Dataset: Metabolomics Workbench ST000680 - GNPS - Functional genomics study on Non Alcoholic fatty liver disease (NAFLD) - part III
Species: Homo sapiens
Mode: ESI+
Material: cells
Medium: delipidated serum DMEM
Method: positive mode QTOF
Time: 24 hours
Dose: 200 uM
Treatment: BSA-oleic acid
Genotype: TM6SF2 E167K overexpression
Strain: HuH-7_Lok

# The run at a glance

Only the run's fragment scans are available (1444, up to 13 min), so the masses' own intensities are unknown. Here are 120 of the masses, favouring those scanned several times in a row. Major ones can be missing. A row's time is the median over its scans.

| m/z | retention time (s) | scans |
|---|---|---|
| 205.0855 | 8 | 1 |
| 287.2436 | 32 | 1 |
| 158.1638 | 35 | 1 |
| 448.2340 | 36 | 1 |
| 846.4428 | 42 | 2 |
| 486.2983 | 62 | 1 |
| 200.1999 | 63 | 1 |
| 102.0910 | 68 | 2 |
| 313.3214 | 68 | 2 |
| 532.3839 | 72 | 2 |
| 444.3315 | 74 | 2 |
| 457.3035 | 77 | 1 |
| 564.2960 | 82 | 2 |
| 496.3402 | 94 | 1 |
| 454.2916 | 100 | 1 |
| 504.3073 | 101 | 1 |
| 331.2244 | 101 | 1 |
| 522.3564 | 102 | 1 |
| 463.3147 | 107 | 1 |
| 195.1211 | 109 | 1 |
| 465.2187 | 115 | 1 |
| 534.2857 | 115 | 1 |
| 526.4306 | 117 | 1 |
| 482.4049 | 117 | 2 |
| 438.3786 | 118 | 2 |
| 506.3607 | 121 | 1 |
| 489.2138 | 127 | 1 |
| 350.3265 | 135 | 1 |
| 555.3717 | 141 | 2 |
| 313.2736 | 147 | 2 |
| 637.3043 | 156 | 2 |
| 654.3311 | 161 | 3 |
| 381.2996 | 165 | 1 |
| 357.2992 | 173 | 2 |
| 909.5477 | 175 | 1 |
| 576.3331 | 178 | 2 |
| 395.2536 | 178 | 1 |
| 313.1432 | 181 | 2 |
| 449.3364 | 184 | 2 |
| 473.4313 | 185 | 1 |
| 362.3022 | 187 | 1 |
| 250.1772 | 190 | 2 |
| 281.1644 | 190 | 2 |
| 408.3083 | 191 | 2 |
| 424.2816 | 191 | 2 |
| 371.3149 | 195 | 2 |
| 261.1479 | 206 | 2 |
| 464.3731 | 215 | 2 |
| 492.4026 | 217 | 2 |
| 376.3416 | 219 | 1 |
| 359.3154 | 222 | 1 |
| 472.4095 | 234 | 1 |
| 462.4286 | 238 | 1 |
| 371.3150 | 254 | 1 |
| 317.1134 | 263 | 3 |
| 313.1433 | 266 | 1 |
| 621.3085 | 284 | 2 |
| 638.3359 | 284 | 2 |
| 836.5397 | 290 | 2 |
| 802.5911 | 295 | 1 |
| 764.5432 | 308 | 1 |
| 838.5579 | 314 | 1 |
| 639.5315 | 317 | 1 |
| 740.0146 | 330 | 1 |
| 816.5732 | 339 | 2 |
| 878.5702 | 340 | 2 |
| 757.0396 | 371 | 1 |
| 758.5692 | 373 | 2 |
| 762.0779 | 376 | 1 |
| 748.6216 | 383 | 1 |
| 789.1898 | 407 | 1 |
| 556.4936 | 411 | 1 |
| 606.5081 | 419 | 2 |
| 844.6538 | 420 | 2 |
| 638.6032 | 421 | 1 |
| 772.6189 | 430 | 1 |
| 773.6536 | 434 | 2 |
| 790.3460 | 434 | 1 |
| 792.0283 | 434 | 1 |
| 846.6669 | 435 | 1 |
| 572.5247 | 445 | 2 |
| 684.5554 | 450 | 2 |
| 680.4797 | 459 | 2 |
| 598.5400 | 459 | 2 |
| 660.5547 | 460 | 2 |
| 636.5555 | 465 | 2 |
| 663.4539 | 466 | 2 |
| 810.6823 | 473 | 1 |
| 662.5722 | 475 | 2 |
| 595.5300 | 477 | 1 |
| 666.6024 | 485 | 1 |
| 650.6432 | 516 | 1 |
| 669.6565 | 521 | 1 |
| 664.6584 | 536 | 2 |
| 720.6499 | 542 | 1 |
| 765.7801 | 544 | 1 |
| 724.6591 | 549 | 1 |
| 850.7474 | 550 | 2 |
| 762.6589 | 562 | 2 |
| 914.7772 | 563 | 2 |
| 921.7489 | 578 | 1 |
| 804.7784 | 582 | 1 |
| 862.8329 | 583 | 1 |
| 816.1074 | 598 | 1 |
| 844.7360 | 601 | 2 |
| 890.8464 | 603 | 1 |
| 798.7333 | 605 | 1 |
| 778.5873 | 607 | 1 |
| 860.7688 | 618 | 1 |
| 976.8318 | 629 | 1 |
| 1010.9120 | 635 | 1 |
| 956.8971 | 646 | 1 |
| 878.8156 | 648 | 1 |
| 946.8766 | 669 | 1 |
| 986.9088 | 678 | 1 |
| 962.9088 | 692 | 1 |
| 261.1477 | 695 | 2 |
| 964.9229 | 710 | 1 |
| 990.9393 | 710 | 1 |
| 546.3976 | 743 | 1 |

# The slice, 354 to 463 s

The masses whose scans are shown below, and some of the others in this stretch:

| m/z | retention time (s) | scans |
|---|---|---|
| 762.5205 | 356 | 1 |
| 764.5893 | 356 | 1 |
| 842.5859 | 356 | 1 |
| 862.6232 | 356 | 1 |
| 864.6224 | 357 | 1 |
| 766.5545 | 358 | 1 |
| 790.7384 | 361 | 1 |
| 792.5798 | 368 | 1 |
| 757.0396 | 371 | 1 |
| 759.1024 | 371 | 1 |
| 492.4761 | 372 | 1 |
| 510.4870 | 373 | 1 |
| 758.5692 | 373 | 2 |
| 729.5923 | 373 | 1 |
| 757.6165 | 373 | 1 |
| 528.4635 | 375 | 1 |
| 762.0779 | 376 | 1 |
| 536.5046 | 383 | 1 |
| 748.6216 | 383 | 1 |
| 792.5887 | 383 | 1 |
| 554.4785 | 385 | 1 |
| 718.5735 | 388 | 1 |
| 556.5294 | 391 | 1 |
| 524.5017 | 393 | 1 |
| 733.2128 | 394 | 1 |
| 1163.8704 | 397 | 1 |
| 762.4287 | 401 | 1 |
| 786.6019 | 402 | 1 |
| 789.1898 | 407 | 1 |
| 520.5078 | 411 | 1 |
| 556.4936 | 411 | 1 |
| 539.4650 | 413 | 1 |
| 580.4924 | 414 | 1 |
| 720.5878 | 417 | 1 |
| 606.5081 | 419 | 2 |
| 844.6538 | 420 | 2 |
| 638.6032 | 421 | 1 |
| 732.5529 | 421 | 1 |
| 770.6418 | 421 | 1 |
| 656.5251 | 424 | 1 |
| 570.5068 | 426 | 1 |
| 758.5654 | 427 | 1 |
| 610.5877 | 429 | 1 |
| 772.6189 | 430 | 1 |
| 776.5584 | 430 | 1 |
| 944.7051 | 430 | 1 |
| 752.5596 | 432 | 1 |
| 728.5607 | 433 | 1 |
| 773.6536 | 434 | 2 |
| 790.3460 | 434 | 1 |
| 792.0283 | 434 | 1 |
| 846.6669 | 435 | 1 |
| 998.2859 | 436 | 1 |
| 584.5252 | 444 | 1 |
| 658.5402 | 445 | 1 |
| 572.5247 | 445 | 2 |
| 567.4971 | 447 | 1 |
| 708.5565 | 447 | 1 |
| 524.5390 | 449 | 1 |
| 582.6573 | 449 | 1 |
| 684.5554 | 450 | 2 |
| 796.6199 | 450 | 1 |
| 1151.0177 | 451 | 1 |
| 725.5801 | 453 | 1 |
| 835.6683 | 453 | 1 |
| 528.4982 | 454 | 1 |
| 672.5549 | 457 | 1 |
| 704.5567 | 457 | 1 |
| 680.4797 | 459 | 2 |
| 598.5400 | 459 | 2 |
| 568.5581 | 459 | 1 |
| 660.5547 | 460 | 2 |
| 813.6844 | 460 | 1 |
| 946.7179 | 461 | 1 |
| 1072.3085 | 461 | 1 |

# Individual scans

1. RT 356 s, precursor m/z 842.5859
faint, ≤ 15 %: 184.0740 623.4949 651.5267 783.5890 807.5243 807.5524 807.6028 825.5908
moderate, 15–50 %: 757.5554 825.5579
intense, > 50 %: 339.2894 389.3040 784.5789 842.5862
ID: Composition C46H85NO10P+; not identified further. Confidence 0.95.
Fragment ions:
  842.5862 C46H85NO10P+ precursor
  825.5908 C46H84NO9P+•
  807.5524 C46H80O9P+
  783.5890 C45H84O8P+
  389.3040 C25H41O3+
  339.2894 C21H39O3+
  184.0740 C5H15NO4P+

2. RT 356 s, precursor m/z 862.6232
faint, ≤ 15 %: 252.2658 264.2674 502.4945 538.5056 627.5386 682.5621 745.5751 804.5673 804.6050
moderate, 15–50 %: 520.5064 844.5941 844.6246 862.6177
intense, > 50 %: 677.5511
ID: Composition C46H88NO13+; not identified further. A better scan would help confirm this.

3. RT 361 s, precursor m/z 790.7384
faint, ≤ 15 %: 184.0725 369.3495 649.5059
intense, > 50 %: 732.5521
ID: Best ion formula, uncertain: C54H96NO2+. Much of the strong signal is not assigned to this ion.

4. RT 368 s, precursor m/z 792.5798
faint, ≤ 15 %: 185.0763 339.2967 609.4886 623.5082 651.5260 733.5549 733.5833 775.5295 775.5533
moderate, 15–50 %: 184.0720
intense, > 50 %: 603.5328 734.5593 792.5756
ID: Composition C42H83NO10P+; not identified further.

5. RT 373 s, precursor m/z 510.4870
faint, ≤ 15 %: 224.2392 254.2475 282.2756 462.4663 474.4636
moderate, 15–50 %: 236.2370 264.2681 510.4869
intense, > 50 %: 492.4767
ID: Tentatively the lipid Cer 32:1;O2 (C32H63NO3, [M+H]+). Confidence 0.65.
Fragment ions:
  510.4869 C32H64NO3+ precursor
  492.4767 C32H62NO2+
  474.4636 C32H60NO+
  264.2681 C18H34N+
  254.2475 C16H32NO+
  236.2370 C16H30N+

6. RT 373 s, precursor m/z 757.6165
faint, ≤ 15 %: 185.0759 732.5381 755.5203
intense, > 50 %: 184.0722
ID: C43H86N2O6P+; most likely C43H85N2O6P as [M+H]+. No structure assigned. Confidence 0.82.
Fragment ions:
  184.0722 C5H15NO4P+

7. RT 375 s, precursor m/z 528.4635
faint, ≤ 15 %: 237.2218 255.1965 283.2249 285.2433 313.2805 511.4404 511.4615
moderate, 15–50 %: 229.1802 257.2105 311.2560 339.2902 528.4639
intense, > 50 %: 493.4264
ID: Level 3: DG 28:1 | C31H58O5 | [M+NH4]+. Only the total of carbons and double bonds is known.
Fragment ions:
  528.4639 C31H62NO5+ precursor
  493.4264 C31H57O4+
  339.2902 C21H39O3+
  311.2560 C19H35O3+
  285.2433 C17H33O3+
  283.2249 C17H31O3+
  257.2105 C15H29O3+
  229.1802 C13H25O3+

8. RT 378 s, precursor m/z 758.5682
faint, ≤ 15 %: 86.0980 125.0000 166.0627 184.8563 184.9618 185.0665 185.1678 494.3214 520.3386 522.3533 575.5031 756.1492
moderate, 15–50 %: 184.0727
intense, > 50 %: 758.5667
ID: [M+H]+ of PC 34:2, C42H80NO8P (rule-based lipid annotation).
Fragment ions:
  758.5667 C42H81NO8P+ precursor
  184.0727 C5H15NO4P+
  125.0000 C2H6O4P+

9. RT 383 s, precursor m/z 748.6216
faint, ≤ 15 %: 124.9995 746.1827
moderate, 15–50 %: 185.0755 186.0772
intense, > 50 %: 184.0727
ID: [M+H]+ of PC O-34:0, C42H86NO7P (rule-based lipid annotation).
Fragment ions:
  184.0727 C5H15NO4P+

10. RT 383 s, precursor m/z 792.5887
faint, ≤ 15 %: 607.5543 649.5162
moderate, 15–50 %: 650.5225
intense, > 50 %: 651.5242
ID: Elutes with scan 9, and together they fit one molecule, C42H86NO7P, as [M+H]+ there and [M+2Na-H]+ here. From this scan alone: Best ion formula, uncertain: C46H83NO7P+. Confidence 0.82.

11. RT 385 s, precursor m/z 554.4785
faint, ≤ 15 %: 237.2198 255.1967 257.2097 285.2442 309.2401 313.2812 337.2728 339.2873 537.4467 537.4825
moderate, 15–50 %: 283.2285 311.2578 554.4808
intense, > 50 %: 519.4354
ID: Composition C33H64NO5+; not identified further. Confidence 1.00. Likely class: Glycerolipids.
Fragment ions:
  554.4808 C33H64NO5+ precursor
  339.2873 C21H39O3+
  337.2728 C21H37O3+
  311.2578 C19H35O3+
  257.2097 C15H29O3+
  255.1967 C15H27O3+

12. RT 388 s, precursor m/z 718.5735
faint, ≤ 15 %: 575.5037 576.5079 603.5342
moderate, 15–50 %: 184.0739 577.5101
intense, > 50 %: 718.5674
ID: Formula candidates: C40H81NO7P+, score 0.83. The first would be C40H80NO7P as [M+H]+. Assuming C40H81NO7P+: fragment formulas: 603.5342 C39H71O4+, 576.5079 C33H71NO4P+, 575.5037 C37H67O4+, 184.0739 C5H15NO4P+.

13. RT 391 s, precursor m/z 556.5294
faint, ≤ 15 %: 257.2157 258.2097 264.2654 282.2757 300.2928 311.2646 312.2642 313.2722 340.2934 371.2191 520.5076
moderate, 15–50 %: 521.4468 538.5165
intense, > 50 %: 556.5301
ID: Tentatively the lipid Cer 34:0;O3 (C34H69NO4, [M+H]+). Confidence 0.51.
Fragment ions:
  556.5301 C34H70NO4+ precursor
  538.5165 C34H68NO3+
  520.5076 C34H66NO2+
  313.2722 C19H37O3+

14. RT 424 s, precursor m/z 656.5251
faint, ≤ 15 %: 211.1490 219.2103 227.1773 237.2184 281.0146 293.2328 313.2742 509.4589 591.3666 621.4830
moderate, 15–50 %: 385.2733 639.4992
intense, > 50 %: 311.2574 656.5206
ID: Level 3: DG 16:1_22:6 | C41H66O5 | [M+NH4]+. Chain lengths come from the fragments; sn-positions and double-bond positions are open.
Fragment ions:
  656.5206 C41H70NO5+ precursor
  639.4992 C41H67O5+
  385.2733 C25H37O3+
  311.2574 C19H35O3+
  293.2328 C15H33O5+

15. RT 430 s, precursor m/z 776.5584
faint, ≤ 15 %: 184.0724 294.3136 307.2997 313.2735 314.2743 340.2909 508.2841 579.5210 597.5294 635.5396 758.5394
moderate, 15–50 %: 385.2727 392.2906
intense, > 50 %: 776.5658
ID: Formula only (level 4): ion C45H79NO7P+; adduct uncertain.
Fragment ions:
  776.5658 C45H79NO7P+ precursor
  635.5396 C43H71O3+
  508.2841 C27H43NO6P+
  392.2906 C20H43NO4P+
  294.3136 C20H40N+
  184.0724 C5H15NO4P+

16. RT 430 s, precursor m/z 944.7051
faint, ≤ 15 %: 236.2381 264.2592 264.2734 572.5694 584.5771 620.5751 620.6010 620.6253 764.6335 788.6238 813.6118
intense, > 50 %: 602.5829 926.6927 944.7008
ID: Tentatively the lipid Hex2Cer 40:2;O2 (C52H97NO13, [M+H]+). Confidence 0.59.
Fragment ions:
  944.7008 C52H98NO13+ precursor
  926.6927 C52H96NO12+
  813.6118 C46H85O11+
  788.6238 C44H86NO10+
  620.6010 C40H78NO3+
  602.5829 C40H76NO2+
  584.5771 C40H74NO+
  236.2381 C16H30N+

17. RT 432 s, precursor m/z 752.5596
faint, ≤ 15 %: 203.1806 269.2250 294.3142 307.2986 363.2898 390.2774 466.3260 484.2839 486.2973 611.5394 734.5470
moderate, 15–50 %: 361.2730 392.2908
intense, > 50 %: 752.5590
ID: [M+H]+ of PE O-38:5, C43H78NO7P. Confidence 0.97.
Fragment ions:
  752.5590 C43H79NO7P+ precursor
  734.5470 C43H77NO6P+
  611.5394 C41H71O3+
  486.2973 C25H45NO6P+
  484.2839 C25H43NO6P+
  392.2908 C20H43NO4P+
  363.2898 C23H39O3+
  361.2730 C23H37O3+
  307.2986 C21H39O+
  294.3142 C20H40N+

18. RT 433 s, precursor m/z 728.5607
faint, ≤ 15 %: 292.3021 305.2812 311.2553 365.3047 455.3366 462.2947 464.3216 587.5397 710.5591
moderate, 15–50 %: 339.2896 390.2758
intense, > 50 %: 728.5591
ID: [M+H]+ of PE O-36:3, C41H78NO7P. Confidence 0.94.
Fragment ions:
  728.5591 C41H79NO7P+ precursor
  587.5397 C39H71O3+
  390.2758 C20H41NO4P+
  339.2896 C21H39O3+

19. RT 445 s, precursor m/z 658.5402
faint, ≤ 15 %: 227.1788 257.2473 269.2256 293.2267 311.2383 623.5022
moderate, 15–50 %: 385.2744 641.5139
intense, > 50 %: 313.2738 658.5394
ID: The fragments point to diacylglycerol: DG 16:0_22:6, C41H68O5, [M+NH4]+.
Fragment ions:
  658.5394 C41H72NO5+ precursor
  641.5139 C41H69O5+
  623.5022 C41H67O4+
  385.2744 C25H37O3+
  313.2738 C19H37O3+
  311.2383 C22H31O+
  293.2267 C22H29+

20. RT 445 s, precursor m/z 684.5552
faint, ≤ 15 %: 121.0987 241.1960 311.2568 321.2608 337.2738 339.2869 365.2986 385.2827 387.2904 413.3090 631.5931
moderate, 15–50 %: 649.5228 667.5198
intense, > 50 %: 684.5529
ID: Composition C43H74NO5+; not identified further. Confidence 0.98. Likely class: Glycerolipids.
Fragment ions:
  684.5529 C43H74NO5+ precursor
  649.5228 C43H69O4+
  387.2904 C25H39O3+
  337.2738 C21H37O3+
  311.2568 C19H35O3+
  241.1960 C18H25+

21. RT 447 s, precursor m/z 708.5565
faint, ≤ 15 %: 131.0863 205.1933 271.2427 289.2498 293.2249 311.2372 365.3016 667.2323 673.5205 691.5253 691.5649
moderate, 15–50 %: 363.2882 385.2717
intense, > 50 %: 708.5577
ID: Fragments are those of a diacylglycerol. Mass fits DG 20:3_22:6, C45H70O5, as [M+NH4]+. Double-bond positions are not determined.
Fragment ions:
  708.5577 C45H74NO5+ precursor
  691.5253 C45H71O5+
  673.5205 C45H69O4+
  385.2717 C25H37O3+
  363.2882 C23H39O3+
  311.2372 C22H31O+
  293.2249 C22H29+
  271.2427 C20H31+
  131.0863 C10H11+

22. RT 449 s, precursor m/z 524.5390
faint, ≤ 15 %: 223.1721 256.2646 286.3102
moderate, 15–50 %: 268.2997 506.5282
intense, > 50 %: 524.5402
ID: C34H70NO2+; most likely C34H69NO2 as [M+H]+. No structure assigned. Confidence 0.99.
Fragment ions:
  524.5402 C34H70NO2+ precursor
  506.5282 C34H68NO+
  286.3102 C18H40NO+
  268.2997 C18H38N+
  256.2646 C16H34NO+

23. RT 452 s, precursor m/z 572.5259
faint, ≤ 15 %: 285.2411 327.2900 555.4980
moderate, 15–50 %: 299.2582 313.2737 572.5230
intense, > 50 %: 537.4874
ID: diacylglycerol; DG 31:0; C34H66O5; [M+NH4]+.
Fragment ions:
  572.5230 C34H70NO5+ precursor
  555.4980 C34H67O5+
  537.4874 C34H65O4+
  327.2900 C20H39O3+
  313.2737 C19H37O3+
  299.2582 C18H35O3+
  285.2411 C17H33O3+

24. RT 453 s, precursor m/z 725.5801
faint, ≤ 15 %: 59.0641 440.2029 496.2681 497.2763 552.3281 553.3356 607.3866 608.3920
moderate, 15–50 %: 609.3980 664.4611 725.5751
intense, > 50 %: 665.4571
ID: Best ion formula, uncertain: C45H77N2O5+. Another ion of the same compound would help confirm this. Much of the strong signal is not assigned to this ion.

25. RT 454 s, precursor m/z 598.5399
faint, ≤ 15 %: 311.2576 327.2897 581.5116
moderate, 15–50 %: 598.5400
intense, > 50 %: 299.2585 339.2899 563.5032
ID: Fragments are those of a diacylglycerol. Mass fits DG 15:0_18:1, C36H68O5, as [M+NH4]+.
Fragment ions:
  598.5400 C36H72NO5+ precursor
  581.5116 C36H69O5+
  563.5032 C36H67O4+
  339.2899 C21H39O3+
  327.2897 C20H39O3+
  311.2576 C19H35O3+
  299.2585 C18H35O3+

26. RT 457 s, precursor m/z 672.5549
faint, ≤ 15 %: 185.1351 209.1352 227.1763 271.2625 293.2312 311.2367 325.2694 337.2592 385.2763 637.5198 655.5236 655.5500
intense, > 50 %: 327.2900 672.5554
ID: Lipid: DG 17:0_22:6 (C42H70O5, [M+NH4]+). Chain lengths come from the fragments; sn-positions and double-bond positions are open.
Fragment ions:
  672.5554 C42H74NO5+ precursor
  637.5198 C42H69O4+
  327.2900 C20H39O3+
  311.2367 C22H31O+
  293.2312 C15H33O5+

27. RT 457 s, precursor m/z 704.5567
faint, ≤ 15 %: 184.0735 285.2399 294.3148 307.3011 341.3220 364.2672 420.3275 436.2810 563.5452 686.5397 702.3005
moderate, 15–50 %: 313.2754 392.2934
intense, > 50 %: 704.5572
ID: Composition C39H79NO7P+; not identified further. Confidence 1.00.
Fragment ions:
  704.5572 C39H79NO7P+ precursor
  436.2810 C21H43NO6P+
  392.2934 C20H43NO4P+
  313.2754 C19H37O3+
  307.3011 C21H39O+
  294.3148 C20H40N+
  184.0735 C5H15NO4P+

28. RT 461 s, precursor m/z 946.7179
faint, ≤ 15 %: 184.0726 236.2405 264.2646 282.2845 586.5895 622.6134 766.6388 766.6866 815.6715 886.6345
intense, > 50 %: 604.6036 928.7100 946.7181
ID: C52H100NO13+; most likely C52H99NO13 as [M+H]+. No structure assigned. Confidence 1.00. Likely class: Sphingolipids.
Fragment ions:
  946.7181 C52H100NO13+ precursor
  928.7100 C52H98NO12+
  766.6866 C47H92NO6+
  622.6134 C40H80NO3+
  604.6036 C40H78NO2+
  586.5895 C40H76NO+

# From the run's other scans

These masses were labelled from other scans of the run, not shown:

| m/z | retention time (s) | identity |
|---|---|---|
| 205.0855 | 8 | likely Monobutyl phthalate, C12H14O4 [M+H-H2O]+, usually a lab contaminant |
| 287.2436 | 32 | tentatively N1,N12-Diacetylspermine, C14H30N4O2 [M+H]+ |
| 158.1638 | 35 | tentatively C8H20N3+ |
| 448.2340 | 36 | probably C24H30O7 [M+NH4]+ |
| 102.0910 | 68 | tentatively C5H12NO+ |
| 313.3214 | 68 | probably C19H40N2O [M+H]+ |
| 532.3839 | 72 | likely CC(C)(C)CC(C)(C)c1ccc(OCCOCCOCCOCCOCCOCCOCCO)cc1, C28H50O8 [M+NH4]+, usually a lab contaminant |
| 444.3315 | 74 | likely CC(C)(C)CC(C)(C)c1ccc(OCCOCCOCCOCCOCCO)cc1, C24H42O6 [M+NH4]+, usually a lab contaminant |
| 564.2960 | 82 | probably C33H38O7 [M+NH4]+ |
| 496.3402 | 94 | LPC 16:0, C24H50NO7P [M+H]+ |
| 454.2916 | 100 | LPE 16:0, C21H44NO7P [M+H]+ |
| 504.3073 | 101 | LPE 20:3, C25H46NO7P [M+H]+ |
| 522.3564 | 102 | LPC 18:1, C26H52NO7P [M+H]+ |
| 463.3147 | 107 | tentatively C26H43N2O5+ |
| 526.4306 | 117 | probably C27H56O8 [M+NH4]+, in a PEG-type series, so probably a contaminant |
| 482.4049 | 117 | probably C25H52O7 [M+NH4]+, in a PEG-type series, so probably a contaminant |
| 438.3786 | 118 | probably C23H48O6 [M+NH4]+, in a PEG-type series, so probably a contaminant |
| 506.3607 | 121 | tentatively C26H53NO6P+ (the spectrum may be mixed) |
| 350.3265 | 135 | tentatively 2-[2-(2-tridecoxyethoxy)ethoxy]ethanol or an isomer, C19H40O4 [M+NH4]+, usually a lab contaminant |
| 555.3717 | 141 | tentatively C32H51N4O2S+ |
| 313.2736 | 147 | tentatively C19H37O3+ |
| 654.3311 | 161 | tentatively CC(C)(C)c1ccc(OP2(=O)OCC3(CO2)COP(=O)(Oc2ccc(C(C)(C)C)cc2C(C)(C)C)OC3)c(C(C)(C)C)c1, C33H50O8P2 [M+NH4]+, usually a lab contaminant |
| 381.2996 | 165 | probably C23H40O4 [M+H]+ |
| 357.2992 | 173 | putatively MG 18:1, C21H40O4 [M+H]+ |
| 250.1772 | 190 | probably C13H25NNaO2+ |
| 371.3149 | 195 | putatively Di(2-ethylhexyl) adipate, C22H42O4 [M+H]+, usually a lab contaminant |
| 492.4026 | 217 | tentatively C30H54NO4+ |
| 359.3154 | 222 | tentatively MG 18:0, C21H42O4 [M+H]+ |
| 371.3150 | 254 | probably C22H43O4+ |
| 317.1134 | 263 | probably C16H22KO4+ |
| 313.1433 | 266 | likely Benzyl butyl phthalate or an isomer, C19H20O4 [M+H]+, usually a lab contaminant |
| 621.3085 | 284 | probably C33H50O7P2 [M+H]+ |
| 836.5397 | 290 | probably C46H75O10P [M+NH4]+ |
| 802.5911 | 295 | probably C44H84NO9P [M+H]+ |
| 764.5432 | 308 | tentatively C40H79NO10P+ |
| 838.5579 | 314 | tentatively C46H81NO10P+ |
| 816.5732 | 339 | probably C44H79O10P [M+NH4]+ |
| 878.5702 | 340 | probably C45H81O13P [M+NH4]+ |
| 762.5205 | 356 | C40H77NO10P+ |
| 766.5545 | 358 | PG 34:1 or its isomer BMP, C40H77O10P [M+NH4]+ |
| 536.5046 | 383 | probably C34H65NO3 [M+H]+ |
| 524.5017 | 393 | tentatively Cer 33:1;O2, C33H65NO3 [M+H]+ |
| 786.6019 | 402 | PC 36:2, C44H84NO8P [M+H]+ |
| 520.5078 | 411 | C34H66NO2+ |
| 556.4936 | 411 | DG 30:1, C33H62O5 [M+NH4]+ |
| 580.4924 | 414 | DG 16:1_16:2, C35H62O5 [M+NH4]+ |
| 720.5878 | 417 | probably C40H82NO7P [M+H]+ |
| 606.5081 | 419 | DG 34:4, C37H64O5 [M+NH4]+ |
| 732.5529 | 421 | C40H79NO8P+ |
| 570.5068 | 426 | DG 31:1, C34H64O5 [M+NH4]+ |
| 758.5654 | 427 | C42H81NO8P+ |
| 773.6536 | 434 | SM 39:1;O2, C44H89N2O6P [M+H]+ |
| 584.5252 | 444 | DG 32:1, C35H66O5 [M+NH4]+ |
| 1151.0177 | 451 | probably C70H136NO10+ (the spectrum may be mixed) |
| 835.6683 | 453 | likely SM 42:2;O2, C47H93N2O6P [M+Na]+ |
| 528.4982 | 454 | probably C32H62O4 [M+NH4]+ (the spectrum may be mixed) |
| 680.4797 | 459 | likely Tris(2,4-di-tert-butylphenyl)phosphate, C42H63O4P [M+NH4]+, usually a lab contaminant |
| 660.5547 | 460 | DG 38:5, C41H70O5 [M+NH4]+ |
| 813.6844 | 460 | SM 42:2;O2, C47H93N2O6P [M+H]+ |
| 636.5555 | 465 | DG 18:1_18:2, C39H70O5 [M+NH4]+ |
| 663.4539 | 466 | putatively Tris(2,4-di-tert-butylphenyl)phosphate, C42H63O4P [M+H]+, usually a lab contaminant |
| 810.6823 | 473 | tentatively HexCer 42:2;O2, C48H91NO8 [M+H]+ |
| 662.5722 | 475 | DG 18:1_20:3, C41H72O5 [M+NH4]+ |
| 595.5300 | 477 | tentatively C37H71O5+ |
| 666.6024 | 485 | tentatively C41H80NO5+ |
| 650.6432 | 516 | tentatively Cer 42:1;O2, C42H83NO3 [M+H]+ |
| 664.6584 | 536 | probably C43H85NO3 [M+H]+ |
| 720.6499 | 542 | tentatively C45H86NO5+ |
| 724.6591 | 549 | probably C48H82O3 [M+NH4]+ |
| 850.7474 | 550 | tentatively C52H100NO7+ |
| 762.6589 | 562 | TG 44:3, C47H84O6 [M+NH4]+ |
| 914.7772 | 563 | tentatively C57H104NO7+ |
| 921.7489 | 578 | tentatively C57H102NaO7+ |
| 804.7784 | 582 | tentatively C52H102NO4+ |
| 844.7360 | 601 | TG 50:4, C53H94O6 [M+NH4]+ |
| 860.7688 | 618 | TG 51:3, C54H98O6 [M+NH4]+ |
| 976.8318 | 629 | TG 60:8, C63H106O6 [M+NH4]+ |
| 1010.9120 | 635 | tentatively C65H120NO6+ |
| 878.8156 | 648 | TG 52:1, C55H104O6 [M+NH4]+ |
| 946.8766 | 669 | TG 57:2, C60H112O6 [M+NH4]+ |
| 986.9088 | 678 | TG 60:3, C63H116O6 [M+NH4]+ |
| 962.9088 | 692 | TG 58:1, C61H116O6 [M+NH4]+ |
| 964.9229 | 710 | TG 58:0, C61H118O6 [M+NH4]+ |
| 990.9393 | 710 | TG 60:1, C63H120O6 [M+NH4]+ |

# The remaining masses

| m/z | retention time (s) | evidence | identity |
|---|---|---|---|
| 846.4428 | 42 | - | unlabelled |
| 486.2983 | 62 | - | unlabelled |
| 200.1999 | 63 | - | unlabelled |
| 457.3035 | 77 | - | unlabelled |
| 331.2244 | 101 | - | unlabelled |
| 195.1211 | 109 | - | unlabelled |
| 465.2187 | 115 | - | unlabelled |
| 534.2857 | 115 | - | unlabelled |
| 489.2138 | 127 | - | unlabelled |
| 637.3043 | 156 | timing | probably [M+H]+ of the molecule that gives 654.3311 (C33H50O8P2), usually a lab contaminant |
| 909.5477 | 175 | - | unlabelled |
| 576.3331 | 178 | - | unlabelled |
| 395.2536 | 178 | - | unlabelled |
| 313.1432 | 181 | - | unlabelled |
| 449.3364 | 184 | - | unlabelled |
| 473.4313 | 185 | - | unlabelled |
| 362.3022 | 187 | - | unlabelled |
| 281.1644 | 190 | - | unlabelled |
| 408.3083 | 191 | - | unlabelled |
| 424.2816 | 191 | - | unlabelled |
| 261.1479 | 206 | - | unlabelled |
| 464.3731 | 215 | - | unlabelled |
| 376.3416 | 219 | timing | probably [M+NH4]+ of the molecule that gives 359.3154 (tentatively MG 18:0) |
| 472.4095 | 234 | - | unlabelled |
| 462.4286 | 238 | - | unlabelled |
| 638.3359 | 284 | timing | probably [M+NH4]+ of the molecule that gives 621.3085 (C33H50O7P2) |
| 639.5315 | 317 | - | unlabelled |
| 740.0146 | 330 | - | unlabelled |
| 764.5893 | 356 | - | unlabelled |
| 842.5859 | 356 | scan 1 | C46H85NO10P+ |
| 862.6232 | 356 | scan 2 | probably C46H88NO13+ |
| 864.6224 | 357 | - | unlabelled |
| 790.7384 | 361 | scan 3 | tentatively C54H96NO2+ (the spectrum may be mixed) |
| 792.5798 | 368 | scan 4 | probably C42H83NO10P+ |
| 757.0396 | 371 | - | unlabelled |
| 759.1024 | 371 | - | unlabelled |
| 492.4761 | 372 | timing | probably [M+H-H2O]+ of the molecule that gives 510.4870 (tentatively Cer 32:1;O2) |
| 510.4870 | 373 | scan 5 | tentatively Cer 32:1;O2, C32H63NO3 [M+H]+ |
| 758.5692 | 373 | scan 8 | PC 34:2, C42H80NO8P [M+H]+ |
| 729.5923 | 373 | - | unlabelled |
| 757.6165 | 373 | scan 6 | probably C43H85N2O6P [M+H]+ |
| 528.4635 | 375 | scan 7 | DG 28:1, C31H58O5 [M+NH4]+ |
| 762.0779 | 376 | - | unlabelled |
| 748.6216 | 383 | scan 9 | PC O-34:0, C42H86NO7P [M+H]+ |
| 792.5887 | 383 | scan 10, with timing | tentatively C46H83NO7P+, though it may just be [M+2Na-H]+ of the molecule that gives 748.6216 (PC O-34:0) |
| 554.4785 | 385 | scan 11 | C33H64NO5+ |
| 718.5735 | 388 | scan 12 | unlabelled |
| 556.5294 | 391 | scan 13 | tentatively Cer 34:0;O3, C34H69NO4 [M+H]+ |
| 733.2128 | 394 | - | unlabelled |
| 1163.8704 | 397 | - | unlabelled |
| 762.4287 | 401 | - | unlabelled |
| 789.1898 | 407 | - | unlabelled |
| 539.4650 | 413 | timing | probably [M+H]+ of the molecule that gives 556.4936 (DG 30:1) |
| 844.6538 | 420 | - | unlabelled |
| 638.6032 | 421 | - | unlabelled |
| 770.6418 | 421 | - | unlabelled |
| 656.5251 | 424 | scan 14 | DG 16:1_22:6, C41H66O5 [M+NH4]+ |
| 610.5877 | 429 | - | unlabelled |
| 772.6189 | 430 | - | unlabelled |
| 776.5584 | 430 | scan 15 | C45H79NO7P+ |
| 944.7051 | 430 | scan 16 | tentatively Hex2Cer 40:2;O2, C52H97NO13 [M+H]+ |
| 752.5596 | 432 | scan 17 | PE O-38:5, C43H78NO7P [M+H]+ |
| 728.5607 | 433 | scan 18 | PE O-36:3, C41H78NO7P [M+H]+ |
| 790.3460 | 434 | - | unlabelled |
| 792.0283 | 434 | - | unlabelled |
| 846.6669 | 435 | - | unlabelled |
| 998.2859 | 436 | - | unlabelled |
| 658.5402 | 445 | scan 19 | DG 16:0_22:6, C41H68O5 [M+NH4]+ |
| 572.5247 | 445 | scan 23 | DG 31:0, C34H66O5 [M+NH4]+ |
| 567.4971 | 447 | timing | probably [M+H]+ of the molecule that gives 584.5252 (DG 32:1) |
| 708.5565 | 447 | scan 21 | DG 20:3_22:6, C45H70O5 [M+NH4]+ |
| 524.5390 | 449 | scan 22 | probably C34H69NO2 [M+H]+ |
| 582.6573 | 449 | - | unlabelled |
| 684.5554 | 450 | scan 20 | C43H74NO5+ |
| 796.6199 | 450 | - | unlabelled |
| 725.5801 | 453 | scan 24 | tentatively C45H77N2O5+ (the spectrum may be mixed) |
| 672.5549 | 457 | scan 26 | DG 17:0_22:6, C42H70O5 [M+NH4]+ |
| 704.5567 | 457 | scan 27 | C39H79NO7P+ |
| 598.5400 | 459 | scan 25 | DG 15:0_18:1, C36H68O5 [M+NH4]+ |
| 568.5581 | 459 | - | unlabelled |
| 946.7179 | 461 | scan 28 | probably C52H99NO13 [M+H]+ |
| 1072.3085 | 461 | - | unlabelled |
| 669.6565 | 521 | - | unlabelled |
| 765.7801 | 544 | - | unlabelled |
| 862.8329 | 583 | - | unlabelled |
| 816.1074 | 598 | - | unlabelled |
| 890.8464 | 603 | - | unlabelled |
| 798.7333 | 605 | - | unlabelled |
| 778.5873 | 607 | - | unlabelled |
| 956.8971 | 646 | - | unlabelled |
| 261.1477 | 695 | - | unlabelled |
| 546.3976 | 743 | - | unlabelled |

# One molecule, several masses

- At 161 s, 2 masses probably come from one molecule, tentatively CC(C)(C)c1ccc(OP2(=O)OCC3(CO2)COP(=O)(Oc2ccc(C(C)(C)C)cc2C(C)(C)C)OC3)c(C(C)(C)C)c1 (C33H50O8P2), usually a lab contaminant: 654.3311 [M+NH4]+ and 637.3043 [M+H]+.
- At 222 s, 2 masses probably come from one molecule, tentatively MG 18:0 (C21H42O4): 359.3154 [M+H]+ and 376.3416 [M+NH4]+.
- At 284 s, 2 masses probably come from one molecule, C33H50O7P2: 621.3085 [M+H]+ and 638.3359 [M+NH4]+.
- At 373 s, 2 masses probably come from one molecule, tentatively Cer 32:1;O2 (C32H63NO3): 510.4870 [M+H]+ and 492.4761 [M+H-H2O]+.
- At 411 s, 2 masses probably come from one molecule, DG 30:1 (C33H62O5): 556.4936 [M+NH4]+ and 539.4650 [M+H]+.
- At 444 s, 2 masses probably come from one molecule, DG 32:1 (C35H66O5): 584.5252 [M+NH4]+ and 567.4971 [M+H]+.